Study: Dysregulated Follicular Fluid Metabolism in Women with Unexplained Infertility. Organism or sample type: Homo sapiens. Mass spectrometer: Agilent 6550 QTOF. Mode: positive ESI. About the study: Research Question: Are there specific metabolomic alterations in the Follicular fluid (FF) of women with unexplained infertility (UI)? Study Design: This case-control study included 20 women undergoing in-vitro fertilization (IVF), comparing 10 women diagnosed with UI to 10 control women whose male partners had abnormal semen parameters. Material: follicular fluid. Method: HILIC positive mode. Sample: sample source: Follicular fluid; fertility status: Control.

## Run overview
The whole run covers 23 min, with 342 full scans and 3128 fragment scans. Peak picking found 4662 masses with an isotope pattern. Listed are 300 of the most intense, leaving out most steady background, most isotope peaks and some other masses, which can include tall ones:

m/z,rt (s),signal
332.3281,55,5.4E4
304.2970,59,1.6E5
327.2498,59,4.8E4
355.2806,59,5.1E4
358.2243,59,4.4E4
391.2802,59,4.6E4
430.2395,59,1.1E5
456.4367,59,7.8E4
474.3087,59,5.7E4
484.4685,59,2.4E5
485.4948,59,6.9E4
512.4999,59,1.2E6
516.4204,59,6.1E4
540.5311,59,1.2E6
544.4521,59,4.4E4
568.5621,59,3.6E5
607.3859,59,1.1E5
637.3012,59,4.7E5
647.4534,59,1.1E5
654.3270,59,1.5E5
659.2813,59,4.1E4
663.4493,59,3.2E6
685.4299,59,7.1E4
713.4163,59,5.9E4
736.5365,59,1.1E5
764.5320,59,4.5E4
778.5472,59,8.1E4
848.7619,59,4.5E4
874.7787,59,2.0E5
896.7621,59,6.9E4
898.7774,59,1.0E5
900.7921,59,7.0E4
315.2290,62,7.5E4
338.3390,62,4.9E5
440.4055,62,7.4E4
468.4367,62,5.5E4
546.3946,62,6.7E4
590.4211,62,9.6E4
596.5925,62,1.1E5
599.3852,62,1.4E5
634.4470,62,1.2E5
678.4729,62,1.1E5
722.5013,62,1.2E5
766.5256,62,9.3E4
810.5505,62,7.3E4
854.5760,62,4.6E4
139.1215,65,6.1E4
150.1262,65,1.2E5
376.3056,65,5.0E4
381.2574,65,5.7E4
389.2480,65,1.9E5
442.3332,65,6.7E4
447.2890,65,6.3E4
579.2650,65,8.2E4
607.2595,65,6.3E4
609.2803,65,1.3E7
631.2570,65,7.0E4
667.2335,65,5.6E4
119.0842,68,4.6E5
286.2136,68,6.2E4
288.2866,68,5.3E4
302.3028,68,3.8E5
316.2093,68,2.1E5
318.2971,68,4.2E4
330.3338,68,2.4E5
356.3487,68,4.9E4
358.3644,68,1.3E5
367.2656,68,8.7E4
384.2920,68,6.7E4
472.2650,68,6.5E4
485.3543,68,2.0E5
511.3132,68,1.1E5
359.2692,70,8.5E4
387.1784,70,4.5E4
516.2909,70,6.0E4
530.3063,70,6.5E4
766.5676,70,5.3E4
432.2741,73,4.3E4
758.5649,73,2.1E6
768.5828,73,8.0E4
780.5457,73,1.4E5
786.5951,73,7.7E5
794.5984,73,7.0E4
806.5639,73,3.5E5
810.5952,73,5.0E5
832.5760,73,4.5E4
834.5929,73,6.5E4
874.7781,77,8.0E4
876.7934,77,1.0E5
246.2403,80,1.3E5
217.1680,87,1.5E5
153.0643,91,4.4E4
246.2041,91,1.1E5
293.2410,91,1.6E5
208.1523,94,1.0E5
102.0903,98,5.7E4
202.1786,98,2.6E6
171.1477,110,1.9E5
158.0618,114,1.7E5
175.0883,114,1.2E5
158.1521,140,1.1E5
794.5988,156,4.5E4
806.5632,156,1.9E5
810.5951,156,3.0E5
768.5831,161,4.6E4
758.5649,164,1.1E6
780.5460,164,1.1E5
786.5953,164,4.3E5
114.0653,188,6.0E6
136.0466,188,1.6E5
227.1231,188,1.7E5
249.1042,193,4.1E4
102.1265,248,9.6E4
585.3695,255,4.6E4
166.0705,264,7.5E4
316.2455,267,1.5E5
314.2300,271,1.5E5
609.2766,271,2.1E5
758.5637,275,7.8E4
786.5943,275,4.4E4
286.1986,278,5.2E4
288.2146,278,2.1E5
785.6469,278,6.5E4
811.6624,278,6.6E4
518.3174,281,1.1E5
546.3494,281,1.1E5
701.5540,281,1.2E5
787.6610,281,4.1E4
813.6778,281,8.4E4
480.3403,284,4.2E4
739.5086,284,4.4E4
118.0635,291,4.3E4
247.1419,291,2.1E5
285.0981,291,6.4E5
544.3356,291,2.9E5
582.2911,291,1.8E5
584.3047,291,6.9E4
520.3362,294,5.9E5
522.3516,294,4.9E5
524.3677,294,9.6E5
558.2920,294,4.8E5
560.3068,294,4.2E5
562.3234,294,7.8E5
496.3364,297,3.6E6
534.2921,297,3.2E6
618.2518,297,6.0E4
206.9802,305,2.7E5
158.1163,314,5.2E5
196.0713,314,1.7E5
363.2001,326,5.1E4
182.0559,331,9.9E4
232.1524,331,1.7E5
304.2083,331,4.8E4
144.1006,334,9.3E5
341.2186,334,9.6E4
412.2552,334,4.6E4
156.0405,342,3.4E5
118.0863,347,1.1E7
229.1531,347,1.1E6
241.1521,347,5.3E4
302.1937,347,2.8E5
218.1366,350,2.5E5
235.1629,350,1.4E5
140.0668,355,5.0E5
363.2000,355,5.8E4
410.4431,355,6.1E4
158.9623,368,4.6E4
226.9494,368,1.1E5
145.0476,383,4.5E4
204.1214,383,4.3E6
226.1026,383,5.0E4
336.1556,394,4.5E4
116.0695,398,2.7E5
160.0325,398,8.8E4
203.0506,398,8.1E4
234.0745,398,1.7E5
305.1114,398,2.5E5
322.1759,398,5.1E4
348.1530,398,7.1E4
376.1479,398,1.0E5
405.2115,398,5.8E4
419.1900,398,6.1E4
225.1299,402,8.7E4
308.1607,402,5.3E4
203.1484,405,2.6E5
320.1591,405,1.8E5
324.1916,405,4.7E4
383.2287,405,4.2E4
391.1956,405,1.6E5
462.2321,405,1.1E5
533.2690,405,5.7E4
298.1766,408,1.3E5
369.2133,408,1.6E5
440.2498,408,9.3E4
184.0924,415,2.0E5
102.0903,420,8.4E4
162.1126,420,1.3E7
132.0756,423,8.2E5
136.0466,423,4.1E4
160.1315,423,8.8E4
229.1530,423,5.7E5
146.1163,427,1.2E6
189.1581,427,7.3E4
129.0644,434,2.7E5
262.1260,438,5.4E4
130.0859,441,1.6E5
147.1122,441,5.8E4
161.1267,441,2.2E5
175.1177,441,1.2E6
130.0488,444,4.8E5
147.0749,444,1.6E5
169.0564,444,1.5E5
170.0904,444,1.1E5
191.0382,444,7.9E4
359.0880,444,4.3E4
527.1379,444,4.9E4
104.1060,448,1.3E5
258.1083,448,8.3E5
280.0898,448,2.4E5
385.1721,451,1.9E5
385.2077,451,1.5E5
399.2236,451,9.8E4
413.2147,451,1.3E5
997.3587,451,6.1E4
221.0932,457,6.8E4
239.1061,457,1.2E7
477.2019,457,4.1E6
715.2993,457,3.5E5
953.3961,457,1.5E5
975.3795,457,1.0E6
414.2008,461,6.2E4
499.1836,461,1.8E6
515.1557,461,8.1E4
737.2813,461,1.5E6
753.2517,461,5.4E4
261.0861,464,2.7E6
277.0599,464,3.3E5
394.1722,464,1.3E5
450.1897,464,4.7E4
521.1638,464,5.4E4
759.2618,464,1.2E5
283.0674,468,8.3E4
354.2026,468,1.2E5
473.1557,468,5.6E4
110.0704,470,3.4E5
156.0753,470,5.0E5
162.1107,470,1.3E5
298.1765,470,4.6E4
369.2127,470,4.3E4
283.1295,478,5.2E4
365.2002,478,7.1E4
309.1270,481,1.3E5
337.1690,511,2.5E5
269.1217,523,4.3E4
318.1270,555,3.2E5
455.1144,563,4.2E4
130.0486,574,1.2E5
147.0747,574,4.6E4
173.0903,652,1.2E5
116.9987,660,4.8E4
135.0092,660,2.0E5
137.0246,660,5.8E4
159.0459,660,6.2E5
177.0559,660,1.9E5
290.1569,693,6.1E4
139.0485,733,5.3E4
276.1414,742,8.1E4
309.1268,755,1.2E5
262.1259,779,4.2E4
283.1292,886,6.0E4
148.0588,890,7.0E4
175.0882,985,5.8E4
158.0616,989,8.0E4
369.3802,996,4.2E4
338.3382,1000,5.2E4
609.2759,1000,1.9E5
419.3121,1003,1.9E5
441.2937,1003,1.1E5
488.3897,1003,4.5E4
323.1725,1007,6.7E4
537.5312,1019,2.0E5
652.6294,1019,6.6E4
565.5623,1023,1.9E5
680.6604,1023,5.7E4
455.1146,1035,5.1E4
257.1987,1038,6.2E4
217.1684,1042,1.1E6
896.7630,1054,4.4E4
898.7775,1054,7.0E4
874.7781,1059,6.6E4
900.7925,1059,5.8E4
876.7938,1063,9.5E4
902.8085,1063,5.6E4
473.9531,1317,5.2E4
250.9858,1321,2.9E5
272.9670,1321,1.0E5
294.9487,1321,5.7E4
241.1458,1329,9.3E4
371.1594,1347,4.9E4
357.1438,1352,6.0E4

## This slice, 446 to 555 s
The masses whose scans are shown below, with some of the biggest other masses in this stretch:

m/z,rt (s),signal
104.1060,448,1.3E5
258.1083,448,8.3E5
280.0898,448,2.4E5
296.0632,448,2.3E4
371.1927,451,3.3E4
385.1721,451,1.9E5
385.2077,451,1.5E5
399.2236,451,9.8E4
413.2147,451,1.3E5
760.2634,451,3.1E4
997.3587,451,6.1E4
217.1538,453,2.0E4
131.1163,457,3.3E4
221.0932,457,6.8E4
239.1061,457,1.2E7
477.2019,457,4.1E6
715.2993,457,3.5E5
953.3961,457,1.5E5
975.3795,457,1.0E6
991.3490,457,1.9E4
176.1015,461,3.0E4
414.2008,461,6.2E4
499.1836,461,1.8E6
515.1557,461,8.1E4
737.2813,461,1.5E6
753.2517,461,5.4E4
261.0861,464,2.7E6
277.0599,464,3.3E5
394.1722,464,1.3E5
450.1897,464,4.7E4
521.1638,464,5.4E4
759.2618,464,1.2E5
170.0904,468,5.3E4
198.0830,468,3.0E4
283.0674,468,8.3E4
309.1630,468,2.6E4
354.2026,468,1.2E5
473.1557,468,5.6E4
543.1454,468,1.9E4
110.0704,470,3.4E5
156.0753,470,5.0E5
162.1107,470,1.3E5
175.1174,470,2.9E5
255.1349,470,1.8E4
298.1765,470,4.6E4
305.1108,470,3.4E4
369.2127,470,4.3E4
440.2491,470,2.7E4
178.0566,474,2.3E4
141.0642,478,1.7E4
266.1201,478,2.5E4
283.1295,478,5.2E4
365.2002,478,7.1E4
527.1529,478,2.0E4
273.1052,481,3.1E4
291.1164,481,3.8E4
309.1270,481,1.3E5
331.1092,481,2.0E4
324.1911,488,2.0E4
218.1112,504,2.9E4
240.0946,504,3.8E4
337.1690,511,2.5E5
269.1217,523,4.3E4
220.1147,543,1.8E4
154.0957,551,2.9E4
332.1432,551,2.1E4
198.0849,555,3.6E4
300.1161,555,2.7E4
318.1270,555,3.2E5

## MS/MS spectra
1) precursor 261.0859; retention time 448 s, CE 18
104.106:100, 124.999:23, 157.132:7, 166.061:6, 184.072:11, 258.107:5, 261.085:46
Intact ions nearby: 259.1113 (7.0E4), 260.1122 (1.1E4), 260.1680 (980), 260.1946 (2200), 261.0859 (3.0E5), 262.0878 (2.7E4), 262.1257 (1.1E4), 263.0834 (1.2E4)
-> Tentatively 4-(2-Hydroxyethyl)-1-piperazineethanesulfonic acid, O=S(=O)(O)CCN1CCN(CCO)CC1 (C8H18N2O4S, [M+Na]+). Another ion of the same compound would help confirm this.
Annotated peaks:
- 104.106 C5H14NO+
- 157.132 C8H17N2O+
- 261.085 precursor

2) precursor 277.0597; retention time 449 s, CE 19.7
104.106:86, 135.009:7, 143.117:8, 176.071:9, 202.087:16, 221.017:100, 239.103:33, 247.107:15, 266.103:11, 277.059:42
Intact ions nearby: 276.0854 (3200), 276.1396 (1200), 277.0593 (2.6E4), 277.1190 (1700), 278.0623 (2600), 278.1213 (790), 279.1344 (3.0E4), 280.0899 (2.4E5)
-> Elutes with scan 1, and together they fit one molecule, C8H18N2O4S, as [M+Na]+ there and [M+K]+ here. The ion is then C8H18KN2O4S+.

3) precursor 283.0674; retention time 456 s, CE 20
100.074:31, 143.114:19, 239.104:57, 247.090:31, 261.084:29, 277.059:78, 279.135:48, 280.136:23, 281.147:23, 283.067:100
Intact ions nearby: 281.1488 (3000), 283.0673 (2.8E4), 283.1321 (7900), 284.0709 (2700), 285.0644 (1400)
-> Elutes with scan 1, and the two masses fit one molecule, C8H18N2O4S, as [M+Na]+ there and [M+2Na-H]+ here. Going by this scan only: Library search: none. No formula scored well. Mass differences fit HCl to 247.090.

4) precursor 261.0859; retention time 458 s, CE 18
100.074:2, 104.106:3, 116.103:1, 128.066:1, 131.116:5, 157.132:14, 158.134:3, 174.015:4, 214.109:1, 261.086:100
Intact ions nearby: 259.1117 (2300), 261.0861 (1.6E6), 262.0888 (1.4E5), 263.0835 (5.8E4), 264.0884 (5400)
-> [M+Na]+ of C8H18N2O4S, probably 4-(2-Hydroxyethyl)-1-piperazineethanesulfonic acid, O=S(=O)(O)CCN1CCN(CCO)CC1. Class: Diazinanes. Another ion of the same compound would help confirm this.
Annotated peaks:
- 100.074 C5H10NO+
- 104.106 C5H14NO+
- 128.066 C4H11NNaO2+
- 157.132 C8H17N2O+ (piece *CCN1CCN(CCO)CC1)
- 261.086 precursor

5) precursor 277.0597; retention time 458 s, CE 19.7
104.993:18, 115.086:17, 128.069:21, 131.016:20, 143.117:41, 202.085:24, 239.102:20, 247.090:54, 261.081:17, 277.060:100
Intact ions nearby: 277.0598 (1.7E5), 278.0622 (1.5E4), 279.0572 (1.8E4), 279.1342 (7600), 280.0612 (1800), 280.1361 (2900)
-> Elutes with scan 4, and the two masses fit one molecule, C8H18N2O4S, as [M+Na]+ there and [M+K]+ here. That would make the ion C8H18KN2O4S+.

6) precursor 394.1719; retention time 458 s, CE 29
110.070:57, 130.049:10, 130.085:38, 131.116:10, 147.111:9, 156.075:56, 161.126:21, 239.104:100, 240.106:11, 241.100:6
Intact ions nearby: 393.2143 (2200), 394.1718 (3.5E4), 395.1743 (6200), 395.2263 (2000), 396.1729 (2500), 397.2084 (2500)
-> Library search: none. No formula scored well. Fragments with one fitting formula: 156.075 C6H10N3O2+, 147.111 C6H15N2O2+, 130.049 C5H8NO3+, 110.070 C5H8N3+. Possible markers: 110.070 (histidine immonium).

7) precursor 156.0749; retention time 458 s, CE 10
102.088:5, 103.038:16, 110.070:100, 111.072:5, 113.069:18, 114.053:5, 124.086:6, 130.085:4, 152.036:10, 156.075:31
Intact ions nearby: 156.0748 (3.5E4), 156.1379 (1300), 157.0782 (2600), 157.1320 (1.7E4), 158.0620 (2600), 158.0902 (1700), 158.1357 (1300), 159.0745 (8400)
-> [M+H]+ of C6H9N3O2, probably histidine, NC(Cc1c[nH]cn1)C(=O)O.
Candidates for C6H9N3O2 [M+H]+, with the chance of each:
- histidine, NC(Cc1c[nH]cn1)C(=O)O, p=0.79
- not listed, p=0.21
Annotated peaks:
- 110.070 C5H8N3+ histidine immonium
- 113.069 C5H9N2O+ (HNCO lost)
- 114.053 C5H8NO2+ (CH2N2 lost)
- 156.075 precursor

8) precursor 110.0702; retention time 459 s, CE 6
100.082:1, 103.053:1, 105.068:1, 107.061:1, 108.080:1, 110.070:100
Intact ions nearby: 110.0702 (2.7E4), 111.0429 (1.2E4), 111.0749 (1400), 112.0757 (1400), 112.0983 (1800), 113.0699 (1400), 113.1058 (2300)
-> Elutes with scan 7, whose fragments include this mass, so it may be a piece formed before the scan. From this scan alone: The ion is C5H8N3+. Possibly formed in the source.

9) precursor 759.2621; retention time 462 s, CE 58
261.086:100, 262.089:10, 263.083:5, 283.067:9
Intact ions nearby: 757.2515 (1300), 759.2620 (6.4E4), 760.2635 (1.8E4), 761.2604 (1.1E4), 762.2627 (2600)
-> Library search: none. No formula scored well.

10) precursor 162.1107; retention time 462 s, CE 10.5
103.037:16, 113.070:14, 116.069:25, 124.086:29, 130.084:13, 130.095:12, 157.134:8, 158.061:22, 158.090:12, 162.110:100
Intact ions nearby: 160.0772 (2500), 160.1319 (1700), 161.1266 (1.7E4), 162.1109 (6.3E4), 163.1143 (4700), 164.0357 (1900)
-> Best ion formula, uncertain: C7H16NO3+. This spectrum alone may not be enough to confirm it.

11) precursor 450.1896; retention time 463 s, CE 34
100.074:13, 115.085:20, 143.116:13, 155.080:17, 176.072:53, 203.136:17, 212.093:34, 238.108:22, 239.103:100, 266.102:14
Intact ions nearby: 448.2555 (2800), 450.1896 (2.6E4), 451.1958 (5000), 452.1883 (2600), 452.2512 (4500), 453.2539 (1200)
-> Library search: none. No formula scored well. Fragments with one fitting formula: 115.085 C5H11N2O+.

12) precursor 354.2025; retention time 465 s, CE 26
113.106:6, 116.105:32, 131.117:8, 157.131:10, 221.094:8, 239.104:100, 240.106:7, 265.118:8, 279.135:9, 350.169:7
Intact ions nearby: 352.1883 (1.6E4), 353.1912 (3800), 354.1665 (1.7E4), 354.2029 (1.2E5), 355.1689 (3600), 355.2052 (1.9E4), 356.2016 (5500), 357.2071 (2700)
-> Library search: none. Tentative formulas, best first: C14H32N3O5S+ 0.31. Fragments with one fitting formula: 113.106 C6H13N2+.

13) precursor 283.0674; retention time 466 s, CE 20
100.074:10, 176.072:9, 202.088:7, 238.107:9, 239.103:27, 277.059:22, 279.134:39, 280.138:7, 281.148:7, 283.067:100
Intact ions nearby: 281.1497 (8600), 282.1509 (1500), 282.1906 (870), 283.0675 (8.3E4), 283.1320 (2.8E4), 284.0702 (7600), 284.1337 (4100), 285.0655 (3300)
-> Appears at about the same time as scan 4, and together they fit one molecule, C8H18N2O4S, as [M+Na]+ there and [M+2Na-H]+ here. From this scan alone: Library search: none. No formula scored well.

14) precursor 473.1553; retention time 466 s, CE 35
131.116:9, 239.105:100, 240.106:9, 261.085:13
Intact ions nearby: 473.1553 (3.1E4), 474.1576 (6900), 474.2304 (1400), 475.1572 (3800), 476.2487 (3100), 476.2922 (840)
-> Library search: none. Tentative formulas, best first: C20H29N2O9S+ 0.14.

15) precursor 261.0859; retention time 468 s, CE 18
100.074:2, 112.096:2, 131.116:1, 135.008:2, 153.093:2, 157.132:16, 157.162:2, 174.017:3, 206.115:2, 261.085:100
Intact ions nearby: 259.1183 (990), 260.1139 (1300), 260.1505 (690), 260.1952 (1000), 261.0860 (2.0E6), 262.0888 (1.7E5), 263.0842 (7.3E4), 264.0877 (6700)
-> Tentatively 4-(2-Hydroxyethyl)-1-piperazineethanesulfonic acid, O=S(=O)(O)CCN1CCN(CCO)CC1 (C8H18N2O4S, [M+Na]+). Class: Diazinanes.
Candidates for C8H18N2O4S [M+Na]+, with the chance of each:
- 4-(2-Hydroxyethyl)-1-piperazineethanesulfonic acid, O=S(=O)(O)CCN1CCN(CCO)CC1, p=0.58
- not listed, p=0.42
Annotated peaks:
- 157.132 C8H17N2O+
- 174.017 C4H9NNaO3S+ (C4H9NO lost)
- 261.085 precursor

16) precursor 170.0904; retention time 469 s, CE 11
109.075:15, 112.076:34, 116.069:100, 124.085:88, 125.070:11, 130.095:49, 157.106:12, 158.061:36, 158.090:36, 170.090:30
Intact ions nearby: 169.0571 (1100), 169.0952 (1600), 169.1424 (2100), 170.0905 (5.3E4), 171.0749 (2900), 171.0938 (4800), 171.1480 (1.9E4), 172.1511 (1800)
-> Likely formula C7H11N3O2 ([M+H]+, ion C7H12N3O2+). A better scan would help confirm this.
Candidates, with the chance of each:
- 1-Methyl-L-histidine, Cn1cnc(CC(N)C(=O)O)c1 as [M+H]+, p=0.07
- 3-methylhistidine, C[n+]1c[nH]cc1CC(N)C(=O)O as [M+H]+, p=0.04
- not listed, p=0.89
Annotated peaks:
- 109.075 C6H9N2+ (CH3NO2 lost)
- 116.069 C5H10NO2+ (C2H2N2 lost)
- 124.085 C6H10N3+ (CH2O2 lost)
- 125.070 C6H9N2O+ (CH3NO lost)
- 170.090 precursor

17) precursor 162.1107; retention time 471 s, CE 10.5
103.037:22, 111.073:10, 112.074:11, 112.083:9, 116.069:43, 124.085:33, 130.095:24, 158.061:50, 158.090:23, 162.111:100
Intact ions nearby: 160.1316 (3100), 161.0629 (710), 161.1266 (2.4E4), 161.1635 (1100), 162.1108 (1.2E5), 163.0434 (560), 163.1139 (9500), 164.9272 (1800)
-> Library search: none. No formula scored well. Mass differences fit C2H6O to 116.069, C3H9N to 103.037. Fragments with one fitting formula: 116.069 C5H10NO2+.

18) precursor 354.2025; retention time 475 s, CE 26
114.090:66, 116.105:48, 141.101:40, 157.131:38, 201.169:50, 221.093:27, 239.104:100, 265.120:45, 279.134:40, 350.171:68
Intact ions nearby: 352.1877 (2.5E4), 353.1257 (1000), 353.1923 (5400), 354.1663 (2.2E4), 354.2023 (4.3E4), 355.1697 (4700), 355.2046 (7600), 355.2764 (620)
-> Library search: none. No formula scored well.

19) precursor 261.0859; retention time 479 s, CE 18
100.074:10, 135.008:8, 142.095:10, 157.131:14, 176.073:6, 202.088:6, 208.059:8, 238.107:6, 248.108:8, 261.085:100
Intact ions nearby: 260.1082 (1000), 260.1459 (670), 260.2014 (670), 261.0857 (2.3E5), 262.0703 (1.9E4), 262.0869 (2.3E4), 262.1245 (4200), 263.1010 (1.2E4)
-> The ion is C8H18N2NaO4S+. A better scan would help confirm this.

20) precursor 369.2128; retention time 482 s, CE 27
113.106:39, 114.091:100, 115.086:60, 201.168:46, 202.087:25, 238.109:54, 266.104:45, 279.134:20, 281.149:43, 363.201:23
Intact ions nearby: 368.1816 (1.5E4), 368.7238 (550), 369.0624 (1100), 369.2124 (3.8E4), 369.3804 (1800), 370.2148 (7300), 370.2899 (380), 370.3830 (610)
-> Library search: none. No formula scored well. Fragments with one fitting formula: 115.086 C5H11N2O+, 114.091 C6H12NO+, 113.106 C6H13N2+.

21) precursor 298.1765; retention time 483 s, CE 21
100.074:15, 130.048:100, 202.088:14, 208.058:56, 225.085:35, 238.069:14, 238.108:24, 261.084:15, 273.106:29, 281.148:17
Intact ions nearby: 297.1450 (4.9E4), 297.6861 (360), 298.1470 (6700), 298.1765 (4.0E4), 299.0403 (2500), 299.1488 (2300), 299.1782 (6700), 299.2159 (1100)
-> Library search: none. No formula scored well. Mass differences fit NH3 to 281.148. Fragments with one fitting formula: 130.048 C5H8NO3+.

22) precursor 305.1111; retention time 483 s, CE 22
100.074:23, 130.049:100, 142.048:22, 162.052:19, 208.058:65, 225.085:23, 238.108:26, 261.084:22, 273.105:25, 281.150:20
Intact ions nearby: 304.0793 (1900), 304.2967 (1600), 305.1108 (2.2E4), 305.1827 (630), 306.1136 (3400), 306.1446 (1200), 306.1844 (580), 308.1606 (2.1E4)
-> Best ion formula, uncertain: C10H22N2NaO5S+. Another ion of the same compound would help confirm this.

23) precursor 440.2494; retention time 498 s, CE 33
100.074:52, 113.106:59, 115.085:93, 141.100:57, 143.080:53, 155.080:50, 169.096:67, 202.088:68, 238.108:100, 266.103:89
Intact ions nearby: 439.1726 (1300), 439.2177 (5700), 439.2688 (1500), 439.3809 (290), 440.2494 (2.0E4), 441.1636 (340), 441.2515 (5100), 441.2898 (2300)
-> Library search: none. No formula scored well. Fragments with one fitting formula: 143.080 C6H11N2O2+, 115.085 C5H11N2O+, 113.106 C6H13N2+.

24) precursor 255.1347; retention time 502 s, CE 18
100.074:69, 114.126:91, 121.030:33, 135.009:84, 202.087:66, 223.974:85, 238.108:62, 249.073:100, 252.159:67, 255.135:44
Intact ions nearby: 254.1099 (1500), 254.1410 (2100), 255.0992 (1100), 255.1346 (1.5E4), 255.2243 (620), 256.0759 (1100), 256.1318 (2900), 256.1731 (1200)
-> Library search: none. No formula scored well. Mass differences fit NH3 to 238.108. Fragments with one fitting formula: 114.126 C7H16N+.

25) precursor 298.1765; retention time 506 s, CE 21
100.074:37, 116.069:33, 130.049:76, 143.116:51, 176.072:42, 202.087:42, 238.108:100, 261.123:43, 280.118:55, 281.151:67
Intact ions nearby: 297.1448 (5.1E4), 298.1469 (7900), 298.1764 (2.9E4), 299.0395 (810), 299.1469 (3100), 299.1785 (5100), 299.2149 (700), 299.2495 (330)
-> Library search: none. Tentative formulas, best first: C11H28N3O4S+ 0.13. Mass differences fit NH3 to 281.151. Fragments with one fitting formula: 130.049 C5H8NO3+, 116.069 C5H10NO2+.

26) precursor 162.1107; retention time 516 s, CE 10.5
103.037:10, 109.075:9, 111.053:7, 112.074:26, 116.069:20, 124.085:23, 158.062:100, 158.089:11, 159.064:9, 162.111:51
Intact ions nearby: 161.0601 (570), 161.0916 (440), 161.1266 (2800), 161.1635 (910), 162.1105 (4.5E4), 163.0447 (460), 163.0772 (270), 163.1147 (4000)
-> Best ion formula, uncertain: C7H16NO3+. This spectrum alone may not be enough to confirm it. Much of the strong signal is not assigned to this ion.

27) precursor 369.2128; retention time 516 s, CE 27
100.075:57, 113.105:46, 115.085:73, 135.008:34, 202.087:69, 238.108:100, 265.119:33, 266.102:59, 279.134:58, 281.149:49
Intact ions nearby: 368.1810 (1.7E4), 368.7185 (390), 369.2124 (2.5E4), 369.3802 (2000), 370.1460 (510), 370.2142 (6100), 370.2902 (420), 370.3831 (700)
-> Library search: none. No formula scored well. Fragments with one fitting formula: 115.085 C5H11N2O+, 113.105 C6H13N2+.

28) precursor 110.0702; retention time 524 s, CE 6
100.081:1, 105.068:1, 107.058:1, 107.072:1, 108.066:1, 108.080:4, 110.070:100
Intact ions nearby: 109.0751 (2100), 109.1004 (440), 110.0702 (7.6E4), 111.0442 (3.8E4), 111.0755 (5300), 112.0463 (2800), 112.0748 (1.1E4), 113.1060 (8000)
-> This mass peaks at the same time as that of scan 7, whose fragments include this mass, so it may be a piece formed before the scan. From this scan alone: The ion is C5H8N3+. Possibly formed in the source.

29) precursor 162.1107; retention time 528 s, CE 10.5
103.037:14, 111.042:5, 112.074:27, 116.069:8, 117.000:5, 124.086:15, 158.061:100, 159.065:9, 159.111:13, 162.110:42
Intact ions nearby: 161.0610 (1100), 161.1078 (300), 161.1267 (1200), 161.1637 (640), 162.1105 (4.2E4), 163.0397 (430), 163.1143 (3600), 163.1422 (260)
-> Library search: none. No formula scored well. Mass differences fit C3H9N to 103.037. Fragments with one fitting formula: 116.069 C5H10NO2+, 103.037 C4H7O3+.

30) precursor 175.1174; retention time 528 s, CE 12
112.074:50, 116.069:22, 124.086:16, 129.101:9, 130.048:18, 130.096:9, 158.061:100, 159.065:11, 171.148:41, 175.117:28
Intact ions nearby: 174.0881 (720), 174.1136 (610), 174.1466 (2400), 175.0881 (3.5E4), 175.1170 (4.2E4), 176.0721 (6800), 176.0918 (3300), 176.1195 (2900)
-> Likely formula C6H14N4O2 ([M+H]+, ion C6H15N4O2+).

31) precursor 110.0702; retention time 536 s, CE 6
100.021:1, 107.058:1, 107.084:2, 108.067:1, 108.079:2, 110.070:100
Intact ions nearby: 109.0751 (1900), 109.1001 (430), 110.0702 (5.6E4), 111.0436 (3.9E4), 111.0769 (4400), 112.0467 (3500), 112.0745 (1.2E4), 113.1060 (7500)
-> This mass peaks at the same time as that of scan 7, whose fragments include this mass, so it may be a piece broken off in the ion source. Without that clue: Best ion formula, uncertain: C5H8N3+. Possibly formed in the source.

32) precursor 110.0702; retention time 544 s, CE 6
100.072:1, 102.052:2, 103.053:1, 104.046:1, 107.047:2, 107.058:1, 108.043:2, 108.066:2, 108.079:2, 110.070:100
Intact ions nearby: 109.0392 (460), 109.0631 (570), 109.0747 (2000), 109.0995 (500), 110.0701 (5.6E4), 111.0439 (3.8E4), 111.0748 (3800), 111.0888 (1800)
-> This mass peaks at the same time as that of scan 7, whose fragments include this mass, so it may be a piece formed before the scan. From this scan alone: Best ion formula, uncertain: C5H8N3+. A better scan would help confirm this.

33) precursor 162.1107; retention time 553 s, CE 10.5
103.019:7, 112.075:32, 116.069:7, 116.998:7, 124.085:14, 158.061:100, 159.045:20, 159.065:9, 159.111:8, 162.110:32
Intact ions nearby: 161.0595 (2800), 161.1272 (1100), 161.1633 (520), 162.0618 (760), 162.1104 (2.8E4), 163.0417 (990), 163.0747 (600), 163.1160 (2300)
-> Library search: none. No formula scored well. Fragments with one fitting formula: 116.069 C5H10NO2+.

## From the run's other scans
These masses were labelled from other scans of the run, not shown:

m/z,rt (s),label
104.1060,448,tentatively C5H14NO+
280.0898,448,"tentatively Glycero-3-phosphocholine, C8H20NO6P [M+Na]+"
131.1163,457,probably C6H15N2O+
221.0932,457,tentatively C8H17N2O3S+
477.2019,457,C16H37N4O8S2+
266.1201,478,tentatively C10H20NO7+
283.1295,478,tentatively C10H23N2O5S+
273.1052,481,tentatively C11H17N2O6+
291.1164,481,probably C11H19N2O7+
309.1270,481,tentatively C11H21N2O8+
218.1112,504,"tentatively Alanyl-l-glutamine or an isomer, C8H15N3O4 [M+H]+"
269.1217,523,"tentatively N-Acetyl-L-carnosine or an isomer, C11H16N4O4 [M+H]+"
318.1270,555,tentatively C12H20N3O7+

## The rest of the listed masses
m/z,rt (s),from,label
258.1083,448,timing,probably [M+H]+ of the molecule that gives 280.0898 (tentatively Glycero-3-phosphocholine)
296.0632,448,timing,probably [M+K]+ of the molecule that gives 280.0898 (tentatively Glycero-3-phosphocholine)
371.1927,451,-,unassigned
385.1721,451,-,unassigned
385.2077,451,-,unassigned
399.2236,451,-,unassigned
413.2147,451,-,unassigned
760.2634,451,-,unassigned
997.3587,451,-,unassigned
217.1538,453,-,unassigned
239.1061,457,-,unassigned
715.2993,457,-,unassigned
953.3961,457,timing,probably [2M+H]+ of the molecule that gives 477.2019 (C16H36N4O8S2)
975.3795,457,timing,probably [2M+Na]+ of the molecule that gives 477.2019 (C16H36N4O8S2)
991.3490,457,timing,probably [2M+K]+ of the molecule that gives 477.2019 (C16H36N4O8S2)
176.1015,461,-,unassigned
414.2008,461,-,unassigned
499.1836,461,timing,"probably [2M+Na]+ of the molecule that gives 261.0861 (C8H18N2O4S), usually a lab contaminant"
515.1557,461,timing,"probably [2M+K]+ of the molecule that gives 261.0861 (C8H18N2O4S), usually a lab contaminant"
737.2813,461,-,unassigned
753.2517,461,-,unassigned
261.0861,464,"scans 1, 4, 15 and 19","likely 4-(2-Hydroxyethyl)-1-piperazineethanesulfonic acid, C8H18N2O4S [M+Na]+, usually a lab contaminant"
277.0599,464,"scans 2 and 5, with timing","probably [M+K]+ of the molecule that gives 261.0861 (C8H18N2O4S), usually a lab contaminant"
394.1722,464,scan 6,unassigned
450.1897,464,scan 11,unassigned
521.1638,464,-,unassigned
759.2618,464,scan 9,unassigned
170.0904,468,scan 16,probably C7H11N3O2 [M+H]+
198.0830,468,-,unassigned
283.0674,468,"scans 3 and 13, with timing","probably [M+2Na-H]+ of the molecule that gives 261.0861 (C8H18N2O4S), usually a lab contaminant"
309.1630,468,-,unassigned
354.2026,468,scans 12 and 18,unassigned
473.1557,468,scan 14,unassigned
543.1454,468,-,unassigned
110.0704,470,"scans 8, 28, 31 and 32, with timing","C5H8N3+, probably an in-source fragment of the molecule that gives 156.0753 (likely histidine)"
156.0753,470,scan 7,"likely histidine, C6H9N3O2 [M+H]+"
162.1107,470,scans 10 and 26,tentatively C7H16NO3+
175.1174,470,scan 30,probably C6H14N4O2 [M+H]+
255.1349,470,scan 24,unassigned
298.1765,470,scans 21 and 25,unassigned
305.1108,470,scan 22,tentatively C10H22N2NaO5S+
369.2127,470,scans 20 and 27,unassigned
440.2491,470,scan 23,unassigned
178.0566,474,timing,probably [M+Na]+ of the molecule that gives 156.0753 (likely histidine)
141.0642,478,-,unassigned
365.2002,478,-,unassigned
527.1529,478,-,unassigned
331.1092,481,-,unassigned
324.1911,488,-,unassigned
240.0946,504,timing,probably [M+Na]+ of the molecule that gives 218.1112 (tentatively Alanyl-l-glutamine or an isomer)
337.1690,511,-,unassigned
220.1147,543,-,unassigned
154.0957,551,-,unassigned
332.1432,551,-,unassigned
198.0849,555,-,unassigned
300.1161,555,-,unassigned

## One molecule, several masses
- At 448 s, 3 masses probably come from one molecule, tentatively Glycero-3-phosphocholine (C8H20NO6P): 280.0898 [M+Na]+, 258.1083 [M+H]+ and 296.0632 [M+K]+.
- At 457 s, 4 masses probably come from one molecule, C16H36N4O8S2: 477.2019 [M+H]+, 953.3961 [2M+H]+, 975.3795 [2M+Na]+ and 991.3490 [2M+K]+.
- At 464 s, 5 masses probably come from one molecule, likely 4-(2-Hydroxyethyl)-1-piperazineethanesulfonic acid (C8H18N2O4S), usually a lab contaminant: 261.0861 [M+Na]+, 277.0599 [M+K]+, 283.0674 [M+2Na-H]+, 499.1836 [2M+Na]+ and 515.1557 [2M+K]+.
- At 470 s, 3 masses probably come from one molecule, likely histidine (C6H9N3O2): 156.0753 [M+H]+, 178.0566 [M+Na]+ and 110.0704 fragment.
- At 504 s, 2 masses probably come from one molecule, tentatively Alanyl-l-glutamine or an isomer (C8H15N3O4): 218.1112 [M+H]+ and 240.0946 [M+Na]+.